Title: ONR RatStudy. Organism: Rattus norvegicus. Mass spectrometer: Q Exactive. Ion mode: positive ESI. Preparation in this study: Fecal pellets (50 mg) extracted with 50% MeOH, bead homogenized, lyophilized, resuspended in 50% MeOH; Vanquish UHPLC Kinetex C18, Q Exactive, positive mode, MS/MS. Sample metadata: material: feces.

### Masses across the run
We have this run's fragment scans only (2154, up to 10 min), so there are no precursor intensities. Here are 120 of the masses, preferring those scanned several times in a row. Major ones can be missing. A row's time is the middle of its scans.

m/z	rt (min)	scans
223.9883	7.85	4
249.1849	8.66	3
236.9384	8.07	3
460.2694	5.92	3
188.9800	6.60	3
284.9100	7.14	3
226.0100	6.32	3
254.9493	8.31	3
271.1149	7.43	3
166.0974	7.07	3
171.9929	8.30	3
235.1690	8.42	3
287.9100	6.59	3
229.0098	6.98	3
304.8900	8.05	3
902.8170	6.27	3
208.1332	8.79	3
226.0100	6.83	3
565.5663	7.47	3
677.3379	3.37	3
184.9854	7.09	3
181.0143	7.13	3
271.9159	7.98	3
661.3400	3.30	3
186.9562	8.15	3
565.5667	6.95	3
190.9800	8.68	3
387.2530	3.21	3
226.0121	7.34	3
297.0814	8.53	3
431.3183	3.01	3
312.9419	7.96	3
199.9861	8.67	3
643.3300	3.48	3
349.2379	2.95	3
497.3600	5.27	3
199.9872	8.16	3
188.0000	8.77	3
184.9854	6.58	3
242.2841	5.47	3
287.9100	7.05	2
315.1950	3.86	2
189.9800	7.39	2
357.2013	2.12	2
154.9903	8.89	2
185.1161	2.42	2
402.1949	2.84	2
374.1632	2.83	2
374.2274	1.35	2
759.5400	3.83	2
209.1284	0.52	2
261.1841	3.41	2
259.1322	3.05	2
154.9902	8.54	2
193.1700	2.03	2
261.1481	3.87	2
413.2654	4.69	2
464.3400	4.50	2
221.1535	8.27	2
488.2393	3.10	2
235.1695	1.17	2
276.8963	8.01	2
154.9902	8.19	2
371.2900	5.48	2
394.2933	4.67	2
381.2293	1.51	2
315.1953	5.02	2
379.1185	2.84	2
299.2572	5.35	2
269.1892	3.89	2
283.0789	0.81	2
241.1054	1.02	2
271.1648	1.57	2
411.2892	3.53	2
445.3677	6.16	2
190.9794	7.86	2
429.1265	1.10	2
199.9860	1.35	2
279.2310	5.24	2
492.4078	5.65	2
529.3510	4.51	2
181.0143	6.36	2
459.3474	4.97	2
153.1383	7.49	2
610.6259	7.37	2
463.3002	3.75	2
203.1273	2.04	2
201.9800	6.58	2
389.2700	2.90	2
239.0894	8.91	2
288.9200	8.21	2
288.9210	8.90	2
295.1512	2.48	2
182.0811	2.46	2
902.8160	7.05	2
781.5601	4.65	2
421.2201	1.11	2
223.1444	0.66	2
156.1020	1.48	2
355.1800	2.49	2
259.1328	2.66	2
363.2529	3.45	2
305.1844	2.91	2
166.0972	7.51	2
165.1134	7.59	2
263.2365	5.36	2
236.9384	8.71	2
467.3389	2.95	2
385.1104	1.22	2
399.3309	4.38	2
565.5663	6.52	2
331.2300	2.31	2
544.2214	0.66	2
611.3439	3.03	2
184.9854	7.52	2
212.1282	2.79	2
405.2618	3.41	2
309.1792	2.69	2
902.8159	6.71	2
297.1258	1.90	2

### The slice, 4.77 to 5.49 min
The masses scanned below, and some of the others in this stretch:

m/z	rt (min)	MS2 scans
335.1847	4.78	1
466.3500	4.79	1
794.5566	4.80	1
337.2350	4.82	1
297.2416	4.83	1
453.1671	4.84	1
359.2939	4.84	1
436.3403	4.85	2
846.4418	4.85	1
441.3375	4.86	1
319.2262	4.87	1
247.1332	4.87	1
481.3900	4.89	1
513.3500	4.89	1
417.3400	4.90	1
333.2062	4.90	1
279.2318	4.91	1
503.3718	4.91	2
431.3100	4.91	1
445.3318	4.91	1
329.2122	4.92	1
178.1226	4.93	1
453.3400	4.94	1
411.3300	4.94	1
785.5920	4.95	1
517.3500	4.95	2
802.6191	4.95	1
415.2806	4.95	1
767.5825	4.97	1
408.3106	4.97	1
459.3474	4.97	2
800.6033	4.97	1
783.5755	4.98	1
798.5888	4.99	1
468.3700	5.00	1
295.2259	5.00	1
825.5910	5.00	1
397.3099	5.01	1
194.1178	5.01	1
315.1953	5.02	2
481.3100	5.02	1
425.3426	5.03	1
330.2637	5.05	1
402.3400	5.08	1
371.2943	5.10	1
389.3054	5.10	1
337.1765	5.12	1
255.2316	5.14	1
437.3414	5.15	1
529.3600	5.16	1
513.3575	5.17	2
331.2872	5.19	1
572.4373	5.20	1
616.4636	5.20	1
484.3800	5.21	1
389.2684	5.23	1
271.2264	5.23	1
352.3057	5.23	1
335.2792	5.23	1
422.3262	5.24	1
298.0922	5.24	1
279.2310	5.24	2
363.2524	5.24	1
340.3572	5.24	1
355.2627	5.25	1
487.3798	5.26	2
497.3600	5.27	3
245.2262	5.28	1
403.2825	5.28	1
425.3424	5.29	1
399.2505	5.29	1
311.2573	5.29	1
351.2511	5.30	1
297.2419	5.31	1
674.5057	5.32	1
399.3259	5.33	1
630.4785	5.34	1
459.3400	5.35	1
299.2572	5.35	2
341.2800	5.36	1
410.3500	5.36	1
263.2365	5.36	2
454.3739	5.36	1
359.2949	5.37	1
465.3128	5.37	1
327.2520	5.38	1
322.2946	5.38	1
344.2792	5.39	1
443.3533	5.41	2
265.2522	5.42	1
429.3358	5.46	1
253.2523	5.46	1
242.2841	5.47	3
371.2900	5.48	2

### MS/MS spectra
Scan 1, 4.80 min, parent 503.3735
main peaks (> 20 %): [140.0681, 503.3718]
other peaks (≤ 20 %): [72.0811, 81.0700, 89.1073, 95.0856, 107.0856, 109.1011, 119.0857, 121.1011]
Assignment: Best ion formula, uncertain: C31H51O5+. A better scan would help confirm this.
Peak assignments:
81.0700: C6H9+
95.0856: C7H11+
107.0856: C8H11+
109.1011: C8H13+
119.0857: C9H11+
503.3718: C31H51O5+ precursor

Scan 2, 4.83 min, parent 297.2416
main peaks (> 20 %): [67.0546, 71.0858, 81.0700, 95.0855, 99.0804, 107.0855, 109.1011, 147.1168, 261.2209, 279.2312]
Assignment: Ion formula C18H33O3+; adduct and structure open.
Peak assignments:
67.0546: C5H7+
71.0858: C5H11+
81.0700: C6H9+
95.0855: C7H11+
99.0804: C6H11O+ loss of C12H22O2
107.0855: C8H11+ loss of C10H22O3
109.1011: C8H13+ loss of C10H20O3
147.1168: C11H15+
261.2209: C18H29O+ loss of 2 H2O
279.2312: C18H31O2+ loss of H2O

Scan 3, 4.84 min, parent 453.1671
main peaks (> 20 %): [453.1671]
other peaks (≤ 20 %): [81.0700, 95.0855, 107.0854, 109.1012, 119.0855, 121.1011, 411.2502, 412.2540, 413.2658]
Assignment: Best ion formula, uncertain: C24H30KO6+.
Peak assignments:
81.0700: C6H9+
95.0855: C7H11+
107.0854: C8H11+
109.1012: C8H13+
119.0855: C9H11+
453.1671: C24H30KO6+ precursor

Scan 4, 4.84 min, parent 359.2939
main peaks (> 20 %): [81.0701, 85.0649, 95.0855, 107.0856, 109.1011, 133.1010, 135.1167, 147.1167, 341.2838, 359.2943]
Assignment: Ion formula C24H39O2+; adduct and structure open. Class: Steroids and steroid derivatives.
Peak assignments:
81.0701: C6H9+
85.0649: C5H9O+
95.0855: C7H11+
107.0856: C8H11+
109.1011: C8H13+
135.1167: C10H15+
147.1167: C11H15+
341.2838: C24H37O+ loss of H2O
359.2943: C24H39O2+ precursor

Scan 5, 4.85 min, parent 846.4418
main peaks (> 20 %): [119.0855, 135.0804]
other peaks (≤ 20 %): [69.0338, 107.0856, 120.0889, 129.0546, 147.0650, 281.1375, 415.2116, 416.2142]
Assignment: Best ion formula, uncertain: C48H64NO12+. Another ion of the same compound would help confirm this.
Peak assignments:
69.0338: C4H5O+
119.0855: C9H11+
135.0804: C9H11O+
281.1375: C15H21O5+
415.2116: C24H31O6+

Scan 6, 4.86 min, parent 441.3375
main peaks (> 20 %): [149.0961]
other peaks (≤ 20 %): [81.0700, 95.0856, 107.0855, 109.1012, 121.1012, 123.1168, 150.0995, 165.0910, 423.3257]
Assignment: Ion formula C29H45O3+; adduct and structure open. A better scan would help confirm this.
Peak assignments:
81.0700: C6H9+
95.0856: C7H11+
107.0855: C8H11+
109.1012: C8H13+
123.1168: C9H15+
149.0961: C10H13O+
165.0910: C10H13O2+
423.3257: C29H43O2+ loss of H2O

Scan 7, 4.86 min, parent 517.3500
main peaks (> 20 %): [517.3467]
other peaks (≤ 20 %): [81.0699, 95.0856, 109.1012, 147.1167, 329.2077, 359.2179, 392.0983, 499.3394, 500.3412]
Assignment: Best ion formula, uncertain: C29H50NaO6+. A better scan would help confirm this.
Peak assignments:
81.0699: C6H9+
95.0856: C7H11+
109.1012: C8H13+
147.1167: C11H15+
329.2077: C19H30NaO3+ loss of C10H20O3
359.2179: C20H32NaO4+ loss of C9H18O2
499.3394: C29H48NaO5+ loss of H2O
517.3467: C29H50NaO6+ precursor

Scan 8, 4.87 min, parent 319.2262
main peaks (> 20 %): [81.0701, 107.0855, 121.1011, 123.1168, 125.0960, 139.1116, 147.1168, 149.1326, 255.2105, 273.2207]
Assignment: Ion formula C20H31O3+; adduct and structure open. Class: Prenol lipids.
Peak assignments:
81.0701: C6H9+
107.0855: C8H11+
123.1168: C9H15+ loss of C11H16O3
125.0960: C8H13O+ loss of C12H18O2
139.1116: C9H15O+ loss of C11H16O2
147.1168: C11H15+ loss of C9H16O3
149.1326: C11H17+ loss of C9H14O3
255.2105: C19H27+ loss of CH2O2 + H2O
273.2207: C19H29O+ loss of CH2O2

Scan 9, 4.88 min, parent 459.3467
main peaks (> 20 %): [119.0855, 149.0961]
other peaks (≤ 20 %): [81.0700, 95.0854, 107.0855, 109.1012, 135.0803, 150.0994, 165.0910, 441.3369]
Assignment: Best ion formula, uncertain: C29H47O4+.
Peak assignments:
81.0700: C6H9+
95.0854: C7H11+
107.0855: C8H11+
109.1012: C8H13+
119.0855: C9H11+
135.0803: C9H11O+
149.0961: C10H13O+
165.0910: C10H13O2+
441.3369: C29H45O3+ loss of H2O

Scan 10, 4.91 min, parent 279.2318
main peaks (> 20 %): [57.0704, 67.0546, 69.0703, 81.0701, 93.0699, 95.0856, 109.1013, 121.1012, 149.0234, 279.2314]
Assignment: Ion formula C18H31O2+; adduct and structure open. Class: Fatty Acyls.
Peak assignments:
57.0704: C4H9+
67.0546: C5H7+
69.0703: C5H9+
81.0701: C6H9+ loss of C12H22O2
93.0699: C7H9+ loss of C11H22O2
95.0856: C7H11+ loss of C11H20O2
109.1013: C8H13+ loss of C10H18O2
279.2314: C18H31O2+ precursor

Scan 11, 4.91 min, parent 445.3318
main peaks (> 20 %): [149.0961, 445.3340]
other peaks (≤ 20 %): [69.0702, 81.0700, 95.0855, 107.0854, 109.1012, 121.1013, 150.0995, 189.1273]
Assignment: Ion formula C28H45O4+; adduct and structure open.
Peak assignments:
69.0702: C5H9+
81.0700: C6H9+
95.0855: C7H11+
107.0854: C8H11+
109.1012: C8H13+
149.0961: C10H13O+
189.1273: C13H17O+
445.3340: C28H45O4+ precursor

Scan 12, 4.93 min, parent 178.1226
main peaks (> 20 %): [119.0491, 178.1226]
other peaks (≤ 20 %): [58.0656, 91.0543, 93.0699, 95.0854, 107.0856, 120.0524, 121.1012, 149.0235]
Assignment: Ion formula C11H16NO+; adduct and structure open.
Ranked candidates for C11H16NO [M]+:
(3-formylphenyl)methyl-trimethylazanium, C[N+](C)(C)Cc1cccc(C=O)c1: 0.30
(2-formylphenyl)methyl-trimethylazanium, C[N+](C)(C)Cc1ccccc1C=O: 0.27
trimethyl(phenacyl)azanium, C[N+](C)(C)CC(=O)c1ccccc1: 0.16
(4-formylphenyl)methyl-trimethylazanium, C[N+](C)(C)Cc1ccc(C=O)cc1: 0.04
something else: 0.23
Peak assignments:
58.0656: C3H8N+ loss of C8H8O
91.0543: C7H7+ loss of C4H9NO
93.0699: C7H9+ loss of C4H7NO
95.0854: C7H11+ loss of C4H5NO
107.0856: C8H11+ loss of C3H5NO
119.0491: C8H7O+ loss of C3H9N
178.1226: C11H16NO+ precursor

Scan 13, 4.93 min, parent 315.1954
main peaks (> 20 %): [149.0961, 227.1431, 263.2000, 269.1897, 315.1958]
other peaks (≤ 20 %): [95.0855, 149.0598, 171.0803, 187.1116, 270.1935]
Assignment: [M+H]+ of C20H26O3; a weak lead is CC(C)c1ccc2c(c1)C(=O)CC1C(C)(C(=O)O)CCCC21C or something close to it.
Ranked candidates for C20H26O3 [M+H]+:
CC(C)c1ccc2c(c1)C(=O)CC1C(C)(C(=O)O)CCCC21C: 0.49
CC(C)c1cc2c(cc1O)C1(C)CCCC3(C)C(=O)OC(C2)C31: 0.06
CC(C)c1cc2c(cc1O)C13CCCC(C)(COC1=O)C3CC2: 0.04
something else: 0.41
Peak assignments:
95.0855: C7H11+
149.0598: C9H9O2+ loss of C11H18O
149.0961: C10H13O+ loss of C10H14O2
171.0803: C12H11O+ loss of C8H16O2
187.1116: C13H15O+ loss of C7H12O2
227.1431: C16H19O+ loss of C4H8O2
269.1897: C19H25O+ loss of CH2O2
315.1958: C20H27O3+ precursor

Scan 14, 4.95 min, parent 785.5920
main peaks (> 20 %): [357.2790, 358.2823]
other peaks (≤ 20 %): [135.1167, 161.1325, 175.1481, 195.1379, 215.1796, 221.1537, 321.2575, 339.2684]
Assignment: Ion formula C48H81O8+; adduct and structure open. Class: Steroids and steroid derivatives.
Peak assignments:
135.1167: C10H15+
161.1325: C12H17+
175.1481: C13H19+
195.1379: C12H19O2+
215.1796: C16H23+
221.1537: C14H21O2+
321.2575: C24H33+
339.2684: C24H35O+
357.2790: C24H37O2+

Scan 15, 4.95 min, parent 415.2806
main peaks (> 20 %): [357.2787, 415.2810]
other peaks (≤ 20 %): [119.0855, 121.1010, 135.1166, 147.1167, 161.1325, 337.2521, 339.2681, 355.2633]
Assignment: Likely ChenoDeoxyCholic acid, CC(CCC(=O)O)C1CCC2C3C(O)CC4CC(O)CCC4(C)C3CCC12C or a close isomer (C24H40O4, [M+Na]+). Class: Steroids and steroid derivatives.
Peak assignments:
119.0855: C9H11+
135.1166: C10H15+
147.1167: C11H15+
161.1325: C12H17+
339.2681: C24H35O+
355.2633: C24H35O2+
357.2787: C24H37O2+
415.2810: C24H40NaO4+ precursor

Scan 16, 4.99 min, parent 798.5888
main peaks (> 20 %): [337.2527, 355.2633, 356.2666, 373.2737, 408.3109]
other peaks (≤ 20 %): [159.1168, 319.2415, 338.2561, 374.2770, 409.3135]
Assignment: [2M+NH4]+ of C24H38O4; a weak lead is 7alpha-hydroxy-3-oxo-5beta-cholan-24-oate, CC(CCC(=O)O)C1CCC2C3C(O)CC4CC(=O)CCC4(C)C3CCC12C or something close to it. Class: Steroids and steroid derivatives. Another ion of the same compound would help confirm this.
Peak assignments:
319.2415: C24H31+
337.2527: C24H33O+
355.2633: C24H35O2+
373.2737: C24H37O3+
408.3109: C24H42NO4+

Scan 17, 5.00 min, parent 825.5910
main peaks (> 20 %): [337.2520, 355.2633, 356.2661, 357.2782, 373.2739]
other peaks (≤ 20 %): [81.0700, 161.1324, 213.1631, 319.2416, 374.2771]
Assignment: Fragments with one fitting formula: 161.1324 C12H17+, 81.0700 C6H9+.

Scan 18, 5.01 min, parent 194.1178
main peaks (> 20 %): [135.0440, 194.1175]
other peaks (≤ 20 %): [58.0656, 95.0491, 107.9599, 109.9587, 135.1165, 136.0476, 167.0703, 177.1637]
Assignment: Likely formula C11H15NO2 ([M+H]+, ion C11H16NO2+).
Peak assignments:
58.0656: C3H8N+ loss of C8H8O2
95.0491: C6H7O+ loss of C5H9NO
135.0440: C8H7O2+ loss of C3H9N
135.1165: C10H15+ loss of CHNO2
194.1175: C11H16NO2+ precursor

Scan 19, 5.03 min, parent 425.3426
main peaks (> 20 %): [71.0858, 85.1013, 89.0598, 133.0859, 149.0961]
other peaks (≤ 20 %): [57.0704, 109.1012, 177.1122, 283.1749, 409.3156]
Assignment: Best ion formula, uncertain: C29H45O2+.
Ranked candidates for C29H44O2 [M+H]+:
alpha-Tocotrienol, CC(C)=CCCC(C)=CCCC(C)=CCCC1(C)CCc2c(C)c(O)c(C)c(C)c2O1: 0.37
something else: 0.63
Peak assignments:
57.0704: C4H9+
71.0858: C5H11+
85.1013: C6H13+
109.1012: C8H13+
149.0961: C10H13O+

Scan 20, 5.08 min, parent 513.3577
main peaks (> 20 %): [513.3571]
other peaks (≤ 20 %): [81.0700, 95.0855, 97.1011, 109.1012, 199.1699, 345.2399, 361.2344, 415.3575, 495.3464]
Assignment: Best ion formula, uncertain: C32H49O5+. A better scan would help confirm this.
Ranked candidates for C32H48O5 [M+H]+:
AKBA, CC(=O)OC1CCC2(C)C(CCC3(C)C2C(=O)C=C2C4C(C)C(C)CCC4(C)CCC23C)C1(C)C(=O)O: 0.25
something else: 0.75
Peak assignments:
81.0700: C6H9+
95.0855: C7H11+
97.1011: C7H13+
109.1012: C8H13+
199.1699: C12H23O2+
415.3575: C28H47O2+ loss of C4H2O3
495.3464: C32H47O4+ loss of H2O
513.3571: C32H49O5+ precursor

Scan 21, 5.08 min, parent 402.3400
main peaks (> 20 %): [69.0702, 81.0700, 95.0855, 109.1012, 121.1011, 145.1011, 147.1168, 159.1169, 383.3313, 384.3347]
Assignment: Fragments with one fitting formula: 159.1169 C12H15+, 147.1168 C11H15+, 145.1011 C11H13+, 109.1012 C8H13+, 95.0855 C7H11+, 81.0700 C6H9+, 69.0702 C5H9+.

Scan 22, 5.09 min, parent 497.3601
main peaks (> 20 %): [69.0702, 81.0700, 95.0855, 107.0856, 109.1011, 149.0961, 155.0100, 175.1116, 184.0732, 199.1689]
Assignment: Fragments with one fitting formula: 109.1011 C8H13+, 107.0856 C8H11+, 95.0855 C7H11+, 81.0700 C6H9+, 69.0702 C5H9+.

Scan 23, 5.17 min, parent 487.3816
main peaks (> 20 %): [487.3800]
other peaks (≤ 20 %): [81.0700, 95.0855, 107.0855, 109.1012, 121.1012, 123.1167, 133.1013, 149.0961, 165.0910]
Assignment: Ranked ion formulas (unconfirmed): C28H55O4S+, score 0.38. Fragments with one fitting formula: 123.1167 C9H15+, 109.1012 C8H13+, 107.0855 C8H11+, 95.0855 C7H11+, 81.0700 C6H9+.

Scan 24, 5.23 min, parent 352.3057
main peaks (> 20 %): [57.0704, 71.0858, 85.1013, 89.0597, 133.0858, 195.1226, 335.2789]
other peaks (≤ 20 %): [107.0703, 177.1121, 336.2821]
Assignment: Likely formula C18H38O5 ([M+NH4]+, ion C18H42NO5+). Class: Organooxygen compounds.
Ranked candidates for C18H38O5 [M+NH4]+:
2-[2-[2-(2-decoxyethoxy)ethoxy]ethoxy]ethanol, CCCCCCCCCCOCCOCCOCCOCCO: 0.37
2-[2-[2-[2-(8-methylnonoxy)ethoxy]ethoxy]ethoxy]ethanol, CC(C)CCCCCCCOCCOCCOCCOCCO: 0.05
something else: 0.58
Peak assignments:
57.0704: C4H9+
71.0858: C5H11+
85.1013: C6H13+
107.0703: C4H11O3+
195.1226: C8H19O5+ loss of C10H23N
335.2789: C18H39O5+ loss of NH3

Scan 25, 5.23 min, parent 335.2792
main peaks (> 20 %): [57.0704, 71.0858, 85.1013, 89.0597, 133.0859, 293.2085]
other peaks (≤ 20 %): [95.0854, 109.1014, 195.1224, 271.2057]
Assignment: Appears at about the same time as scan 24, and together they fit one molecule, C18H38O5, as [M+NH4]+ there and [M+H]+ here. So this ion is probably C18H39O5+.
Ranked candidates for C18H38O5 [M+H]+:
2-[2-[2-(2-decoxyethoxy)ethoxy]ethoxy]ethanol, CCCCCCCCCCOCCOCCOCCOCCO: 0.49
something else: 0.51
Peak assignments:
57.0704: C4H9+
71.0858: C5H11+
85.1013: C6H13+
95.0854: C7H11+
109.1014: C8H13+
195.1224: C8H19O5+ loss of C10H20

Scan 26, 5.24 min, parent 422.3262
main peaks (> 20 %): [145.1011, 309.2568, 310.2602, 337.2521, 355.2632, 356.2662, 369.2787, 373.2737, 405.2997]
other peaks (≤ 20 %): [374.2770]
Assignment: Ion formula C25H44NO4+; adduct and structure open. Class: Steroids and steroid derivatives.
Peak assignments:
145.1011: C11H13+
309.2568: C23H33+
337.2521: C24H33O+
355.2632: C24H35O2+
369.2787: C25H37O2+ loss of 2 H2O + NH3
373.2737: C24H37O3+
405.2997: C25H41O4+ loss of NH3

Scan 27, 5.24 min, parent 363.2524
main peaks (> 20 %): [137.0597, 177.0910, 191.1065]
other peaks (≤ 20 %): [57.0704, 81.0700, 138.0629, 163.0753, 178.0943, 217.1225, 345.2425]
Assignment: Ion formula C22H35O4+; adduct and structure open.
Peak assignments:
57.0704: C4H9+
81.0700: C6H9+
137.0597: C8H9O2+
163.0753: C10H11O2+
177.0910: C11H13O2+ loss of C11H22O2
191.1065: C12H15O2+ loss of C10H20O2
217.1225: C14H17O2+ loss of C8H18O2
345.2425: C22H33O3+ loss of H2O

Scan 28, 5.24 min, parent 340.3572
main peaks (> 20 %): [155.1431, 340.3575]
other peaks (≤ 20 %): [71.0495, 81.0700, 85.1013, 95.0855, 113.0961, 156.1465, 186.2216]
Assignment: Ion formula C22H46NO+; adduct and structure open.
Peak assignments:
71.0495: C4H7O+
81.0700: C6H9+
85.1013: C6H13+
95.0855: C7H11+
113.0961: C7H13O+
155.1431: C10H19O+ loss of C12H27N
186.2216: C12H28N+ loss of C10H18O
340.3575: C22H46NO+ precursor

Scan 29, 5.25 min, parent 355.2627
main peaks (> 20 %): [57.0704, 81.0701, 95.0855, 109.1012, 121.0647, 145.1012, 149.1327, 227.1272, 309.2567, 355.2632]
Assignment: [M+H-2H2O]+ of C24H38O4; best candidate, uncertain: 12-Ketolithocholic acid, CC(CCC(=O)O)C1CCC2C3CCC4CC(O)CCC4(C)C3CC(=O)C12C. Class: Steroids and steroid derivatives.
Ranked candidates for C24H38O4 [M+H-2H2O]+:
12-Ketolithocholic acid, CC(CCC(=O)O)C1CCC2C3CCC4CC(O)CCC4(C)C3CC(=O)C12C: 0.65
something else: 0.35
Peak assignments:
57.0704: C4H9+
81.0701: C6H9+
95.0855: C7H11+
109.1012: C8H13+
121.0647: C8H9O+
145.1012: C11H13+
149.1327: C11H17+
309.2567: C23H33+ loss of CH2O2
355.2632: C24H35O2+ precursor

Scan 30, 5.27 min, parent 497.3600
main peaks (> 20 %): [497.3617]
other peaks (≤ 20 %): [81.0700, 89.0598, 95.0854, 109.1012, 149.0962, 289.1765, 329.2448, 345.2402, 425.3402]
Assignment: Best ion formula, uncertain: C30H50NaO4+.
Peak assignments:
81.0700: C6H9+
95.0854: C7H11+
109.1012: C8H13+
149.0962: C10H13O+
289.1765: C16H26NaO3+
329.2448: C20H34NaO2+ loss of C10H16O2
497.3617: C30H50NaO4+ precursor

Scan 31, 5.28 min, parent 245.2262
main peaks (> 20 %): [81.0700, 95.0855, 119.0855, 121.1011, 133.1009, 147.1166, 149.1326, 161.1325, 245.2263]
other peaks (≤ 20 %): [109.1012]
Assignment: Ion formula C18H29+; adduct and structure open.
Peak assignments:
81.0700: C6H9+ loss of C12H20
95.0855: C7H11+ loss of C11H18
109.1012: C8H13+ loss of C10H16
119.0855: C9H11+ loss of C9H18
147.1166: C11H15+ loss of C7H14
149.1326: C11H17+ loss of C7H12
161.1325: C12H17+ loss of C6H12
245.2263: C18H29+ precursor

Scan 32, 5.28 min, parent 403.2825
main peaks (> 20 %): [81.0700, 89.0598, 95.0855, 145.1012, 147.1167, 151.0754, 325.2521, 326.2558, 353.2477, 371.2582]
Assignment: Likely formula C25H38O4 ([M+H]+, ion C25H39O4+). Class: Steroids and steroid derivatives.
Ranked candidates for C25H38O4 [M+H]+:
COC(=O)CCC(C)C1CCC2C3CCC4CC(=O)CCC4(C)C3CC(=O)C12C: 0.27
COC(=O)CCC(C)C1CCC2C3CCC4CC5CCC4(C)C3(O5)C(=O)CC12C: 0.05
COC(=O)CCC(C)C1CCC2C3C(=O)CC4CCCCC4(C)C3C(=O)CC12C: 0.03
something else: 0.65
Peak assignments:
81.0700: C6H9+
95.0855: C7H11+
145.1012: C11H13+
147.1167: C11H15+
151.0754: C9H11O2+
325.2521: C23H33O+ loss of C2H6O3
353.2477: C24H33O2+
371.2582: C24H35O3+ loss of CH4O

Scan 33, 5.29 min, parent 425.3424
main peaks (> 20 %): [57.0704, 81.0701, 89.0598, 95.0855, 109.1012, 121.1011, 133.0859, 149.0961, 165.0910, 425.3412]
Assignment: Ion formula C29H45O2+; adduct and structure open. May be an in-source fragment.
Peak assignments:
57.0704: C4H9+
81.0701: C6H9+
95.0855: C7H11+
109.1012: C8H13+
149.0961: C10H13O+
165.0910: C10H13O2+
425.3412: C29H45O2+ precursor

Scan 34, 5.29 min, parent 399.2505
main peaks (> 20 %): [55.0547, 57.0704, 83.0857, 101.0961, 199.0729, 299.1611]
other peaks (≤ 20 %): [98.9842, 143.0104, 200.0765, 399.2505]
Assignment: [M+H]+ of C18H39O7P: Tri(butoxyethyl)phosphate, CCCCOCCOP(=O)(OCCOCCCC)OCCOCCCC. Class: Organic phosphoric acids and derivatives.
Ranked candidates for C18H39O7P [M+H]+:
Tri(butoxyethyl)phosphate, CCCCOCCOP(=O)(OCCOCCCC)OCCOCCCC: 0.95
something else: 0.05
Peak assignments:
55.0547: C4H7+
57.0704: C4H9+ (*CCCC)
83.0857: C6H11+
98.9842: H4O4P+
101.0961: C6H13O+ (*CCOCCCC)
143.0104: C2H8O5P+
199.0729: C6H16O5P+
299.1611: C12H28O6P+ (*OP(=O)(OCCOCCCC)OCCOCCCC)
399.2505: C18H40O7P+ precursor

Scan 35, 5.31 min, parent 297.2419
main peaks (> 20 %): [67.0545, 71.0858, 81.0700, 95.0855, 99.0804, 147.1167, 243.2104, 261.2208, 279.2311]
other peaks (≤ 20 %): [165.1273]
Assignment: Ion formula C18H33O3+; adduct and structure open.
Peak assignments:
67.0545: C5H7+
71.0858: C5H11+
81.0700: C6H9+
95.0855: C7H11+
99.0804: C6H11O+ loss of C12H22O2
147.1167: C11H15+
165.1273: C11H17O+ loss of C7H16O2
243.2104: C18H27+ loss of 3 H2O
261.2208: C18H29O+ loss of 2 H2O
279.2311: C18H31O2+ loss of H2O

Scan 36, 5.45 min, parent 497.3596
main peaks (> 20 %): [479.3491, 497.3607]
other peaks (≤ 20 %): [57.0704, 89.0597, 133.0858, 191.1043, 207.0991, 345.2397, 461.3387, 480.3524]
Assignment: Best ion formula, uncertain: C30H50NaO4+.
Ranked candidates for C30H50O4 [M+Na]+:
CC(C)=CCCC(C)=CCCC(C)=CCCC=C(C)CCC=C(C)CCC=C(CO)C(O)(O)O: 0.09
CC(C)=CCCC(C)=CC(O)CC(C)=CCCC1(C)C(CCCO)C(=C(C)C=O)CCC1(C)O: 0.08
CC(C)=CCCC(C)=CC(OC1(O)CC2CCC1(C)C2(C)C)OC1(O)CC2CCC1(C)C2(C)C: 0.03
something else: 0.80
Peak assignments:
57.0704: C4H9+
191.1043: C10H16NaO2+
207.0991: C10H16NaO3+
345.2397: C20H34NaO3+ loss of C10H16O
479.3491: C30H48NaO3+ loss of H2O
497.3607: C30H50NaO4+ precursor

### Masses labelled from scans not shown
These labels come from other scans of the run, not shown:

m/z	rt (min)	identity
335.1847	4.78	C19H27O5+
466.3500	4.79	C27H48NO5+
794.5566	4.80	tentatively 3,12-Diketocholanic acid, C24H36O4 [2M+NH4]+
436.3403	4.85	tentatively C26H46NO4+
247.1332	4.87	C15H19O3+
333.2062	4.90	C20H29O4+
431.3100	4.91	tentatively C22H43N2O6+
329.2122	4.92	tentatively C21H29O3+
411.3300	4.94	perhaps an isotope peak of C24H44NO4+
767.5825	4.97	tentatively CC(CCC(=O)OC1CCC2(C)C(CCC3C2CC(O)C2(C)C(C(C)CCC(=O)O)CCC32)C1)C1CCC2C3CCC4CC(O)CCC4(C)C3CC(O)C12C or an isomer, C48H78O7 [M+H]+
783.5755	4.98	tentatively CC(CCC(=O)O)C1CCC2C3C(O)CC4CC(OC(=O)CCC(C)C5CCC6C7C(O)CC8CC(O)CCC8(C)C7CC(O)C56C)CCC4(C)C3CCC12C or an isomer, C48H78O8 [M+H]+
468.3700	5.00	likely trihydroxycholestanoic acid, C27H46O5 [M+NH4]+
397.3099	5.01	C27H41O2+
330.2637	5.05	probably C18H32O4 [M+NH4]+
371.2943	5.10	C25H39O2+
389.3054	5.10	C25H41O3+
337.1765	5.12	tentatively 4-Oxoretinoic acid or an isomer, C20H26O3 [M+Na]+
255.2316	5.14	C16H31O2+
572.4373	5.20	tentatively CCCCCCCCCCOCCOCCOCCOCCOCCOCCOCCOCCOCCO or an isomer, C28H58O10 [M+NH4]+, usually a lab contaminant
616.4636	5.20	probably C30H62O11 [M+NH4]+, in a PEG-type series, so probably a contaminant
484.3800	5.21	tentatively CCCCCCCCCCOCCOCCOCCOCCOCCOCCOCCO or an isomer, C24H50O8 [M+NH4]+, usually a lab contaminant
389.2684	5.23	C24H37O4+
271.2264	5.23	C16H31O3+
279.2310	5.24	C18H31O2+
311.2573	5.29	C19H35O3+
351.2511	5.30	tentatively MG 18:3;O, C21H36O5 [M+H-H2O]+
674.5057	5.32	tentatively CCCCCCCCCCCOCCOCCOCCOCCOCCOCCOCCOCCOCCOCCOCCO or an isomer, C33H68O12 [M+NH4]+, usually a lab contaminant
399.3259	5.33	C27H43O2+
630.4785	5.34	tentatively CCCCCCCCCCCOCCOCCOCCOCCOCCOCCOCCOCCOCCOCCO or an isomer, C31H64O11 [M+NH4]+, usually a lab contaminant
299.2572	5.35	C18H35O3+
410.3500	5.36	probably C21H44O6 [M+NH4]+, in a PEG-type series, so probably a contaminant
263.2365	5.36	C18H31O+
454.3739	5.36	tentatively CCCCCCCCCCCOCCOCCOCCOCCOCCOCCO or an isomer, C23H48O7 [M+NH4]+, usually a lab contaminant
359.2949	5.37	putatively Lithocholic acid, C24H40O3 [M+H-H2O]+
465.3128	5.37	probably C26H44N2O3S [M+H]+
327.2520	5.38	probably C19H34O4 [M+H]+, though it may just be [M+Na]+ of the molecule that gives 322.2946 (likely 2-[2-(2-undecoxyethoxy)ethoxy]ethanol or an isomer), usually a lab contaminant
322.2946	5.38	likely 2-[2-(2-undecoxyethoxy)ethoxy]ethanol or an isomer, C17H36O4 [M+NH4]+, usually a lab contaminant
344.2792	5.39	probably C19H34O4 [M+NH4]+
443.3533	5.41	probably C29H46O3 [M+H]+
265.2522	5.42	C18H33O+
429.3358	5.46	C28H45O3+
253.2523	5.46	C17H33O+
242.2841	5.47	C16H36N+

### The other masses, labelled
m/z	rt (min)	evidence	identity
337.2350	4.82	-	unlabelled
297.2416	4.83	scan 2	C18H33O3+
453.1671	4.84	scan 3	tentatively C24H30KO6+
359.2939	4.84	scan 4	C24H39O2+
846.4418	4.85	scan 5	tentatively C48H64NO12+
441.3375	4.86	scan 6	probably C29H45O3+
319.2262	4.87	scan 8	C20H31O3+
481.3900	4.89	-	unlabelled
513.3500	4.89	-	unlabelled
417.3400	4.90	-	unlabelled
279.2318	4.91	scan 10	C18H31O2+
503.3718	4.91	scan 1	tentatively C31H51O5+
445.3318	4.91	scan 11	C28H45O4+
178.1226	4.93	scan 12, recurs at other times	C11H16NO+ (perhaps background, or a peak's tail)
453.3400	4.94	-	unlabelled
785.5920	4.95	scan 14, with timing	probably [2M+H]+ of the molecule that gives 415.2806 (likely ChenoDeoxyCholic acid or an isomer)
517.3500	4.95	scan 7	tentatively C29H50NaO6+
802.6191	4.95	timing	probably [2M+NH4]+ of the molecule that gives 415.2806 (likely ChenoDeoxyCholic acid or an isomer)
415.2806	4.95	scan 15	likely ChenoDeoxyCholic acid or an isomer, C24H40O4 [M+Na]+
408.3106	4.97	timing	probably [M+NH4]+ of the molecule that gives 798.5888 (tentatively 7alpha-hydroxy-3-oxo-5beta-cholan-24-oate or an isomer)
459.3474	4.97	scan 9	tentatively C29H47O4+
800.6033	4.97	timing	probably [M+NH4]+ of the molecule that gives 783.5755 (C48H78O8)
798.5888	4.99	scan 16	tentatively 7alpha-hydroxy-3-oxo-5beta-cholan-24-oate or an isomer, C24H38O4 [2M+NH4]+
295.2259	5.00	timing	probably [M+H-H2O]+ of the molecule that gives 330.2637 (C18H32O4)
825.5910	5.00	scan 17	unlabelled
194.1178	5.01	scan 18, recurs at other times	probably C11H15NO2 [M+H]+ (perhaps background, or a peak's tail)
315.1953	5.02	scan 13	tentatively CC(C)c1ccc2c(c1)C(=O)CC1C(C)(C(=O)O)CCCC21C or an isomer, C20H26O3 [M+H]+
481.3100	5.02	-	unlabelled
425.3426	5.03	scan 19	tentatively C29H45O2+
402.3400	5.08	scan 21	unlabelled
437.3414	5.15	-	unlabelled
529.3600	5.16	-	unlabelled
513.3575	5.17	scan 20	tentatively C32H49O5+
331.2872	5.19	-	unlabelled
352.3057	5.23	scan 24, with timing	probably [M+NH4]+ of the molecule that gives 335.2792 (C18H38O5)
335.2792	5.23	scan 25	probably C18H38O5 [M+H]+
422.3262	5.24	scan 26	C25H44NO4+
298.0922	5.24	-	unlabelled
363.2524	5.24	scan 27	C22H35O4+
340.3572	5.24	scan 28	C22H46NO+
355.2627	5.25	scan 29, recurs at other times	tentatively 12-Ketolithocholic acid, C24H38O4 [M+H-2H2O]+ (perhaps background, or a peak's tail)
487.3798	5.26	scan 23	unlabelled
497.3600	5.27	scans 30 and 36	tentatively C30H50NaO4+
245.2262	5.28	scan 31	C18H29+
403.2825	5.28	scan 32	probably C25H38O4 [M+H]+
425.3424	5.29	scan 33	C29H45O2+
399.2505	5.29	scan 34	Tri(butoxyethyl)phosphate, C18H39O7P [M+H]+, usually a lab contaminant
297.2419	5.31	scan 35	C18H33O3+
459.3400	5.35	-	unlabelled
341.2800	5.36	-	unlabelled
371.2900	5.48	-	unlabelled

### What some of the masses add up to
- At 4.95 min, 3 masses probably come from one molecule, likely ChenoDeoxyCholic acid or an isomer (C24H40O4): 415.2806 [M+Na]+, 785.5920 [2M+H]+ and 802.6191 [2M+NH4]+.
- At 4.98 min, 2 masses probably come from one molecule, tentatively CC(CCC(=O)O)C1CCC2C3C(O)CC4CC(OC(=O)CCC(C)C5CCC6C7C(O)CC8CC(O)CCC8(C)C7CC(O)C56C)CCC4(C)C3CCC12C or an isomer (C48H78O8): 783.5755 [M+H]+ and 800.6033 [M+NH4]+.
- At 4.99 min, 2 masses probably come from one molecule, tentatively 7alpha-hydroxy-3-oxo-5beta-cholan-24-oate or an isomer (C24H38O4): 798.5888 [2M+NH4]+ and 408.3106 [M+NH4]+.
- At 5.05 min, 2 masses probably come from one molecule, C18H32O4: 330.2637 [M+NH4]+ and 295.2259 [M+H-H2O]+.
- At 5.23 min, 2 masses probably come from one molecule, C18H38O5: 335.2792 [M+H]+ and 352.3057 [M+NH4]+.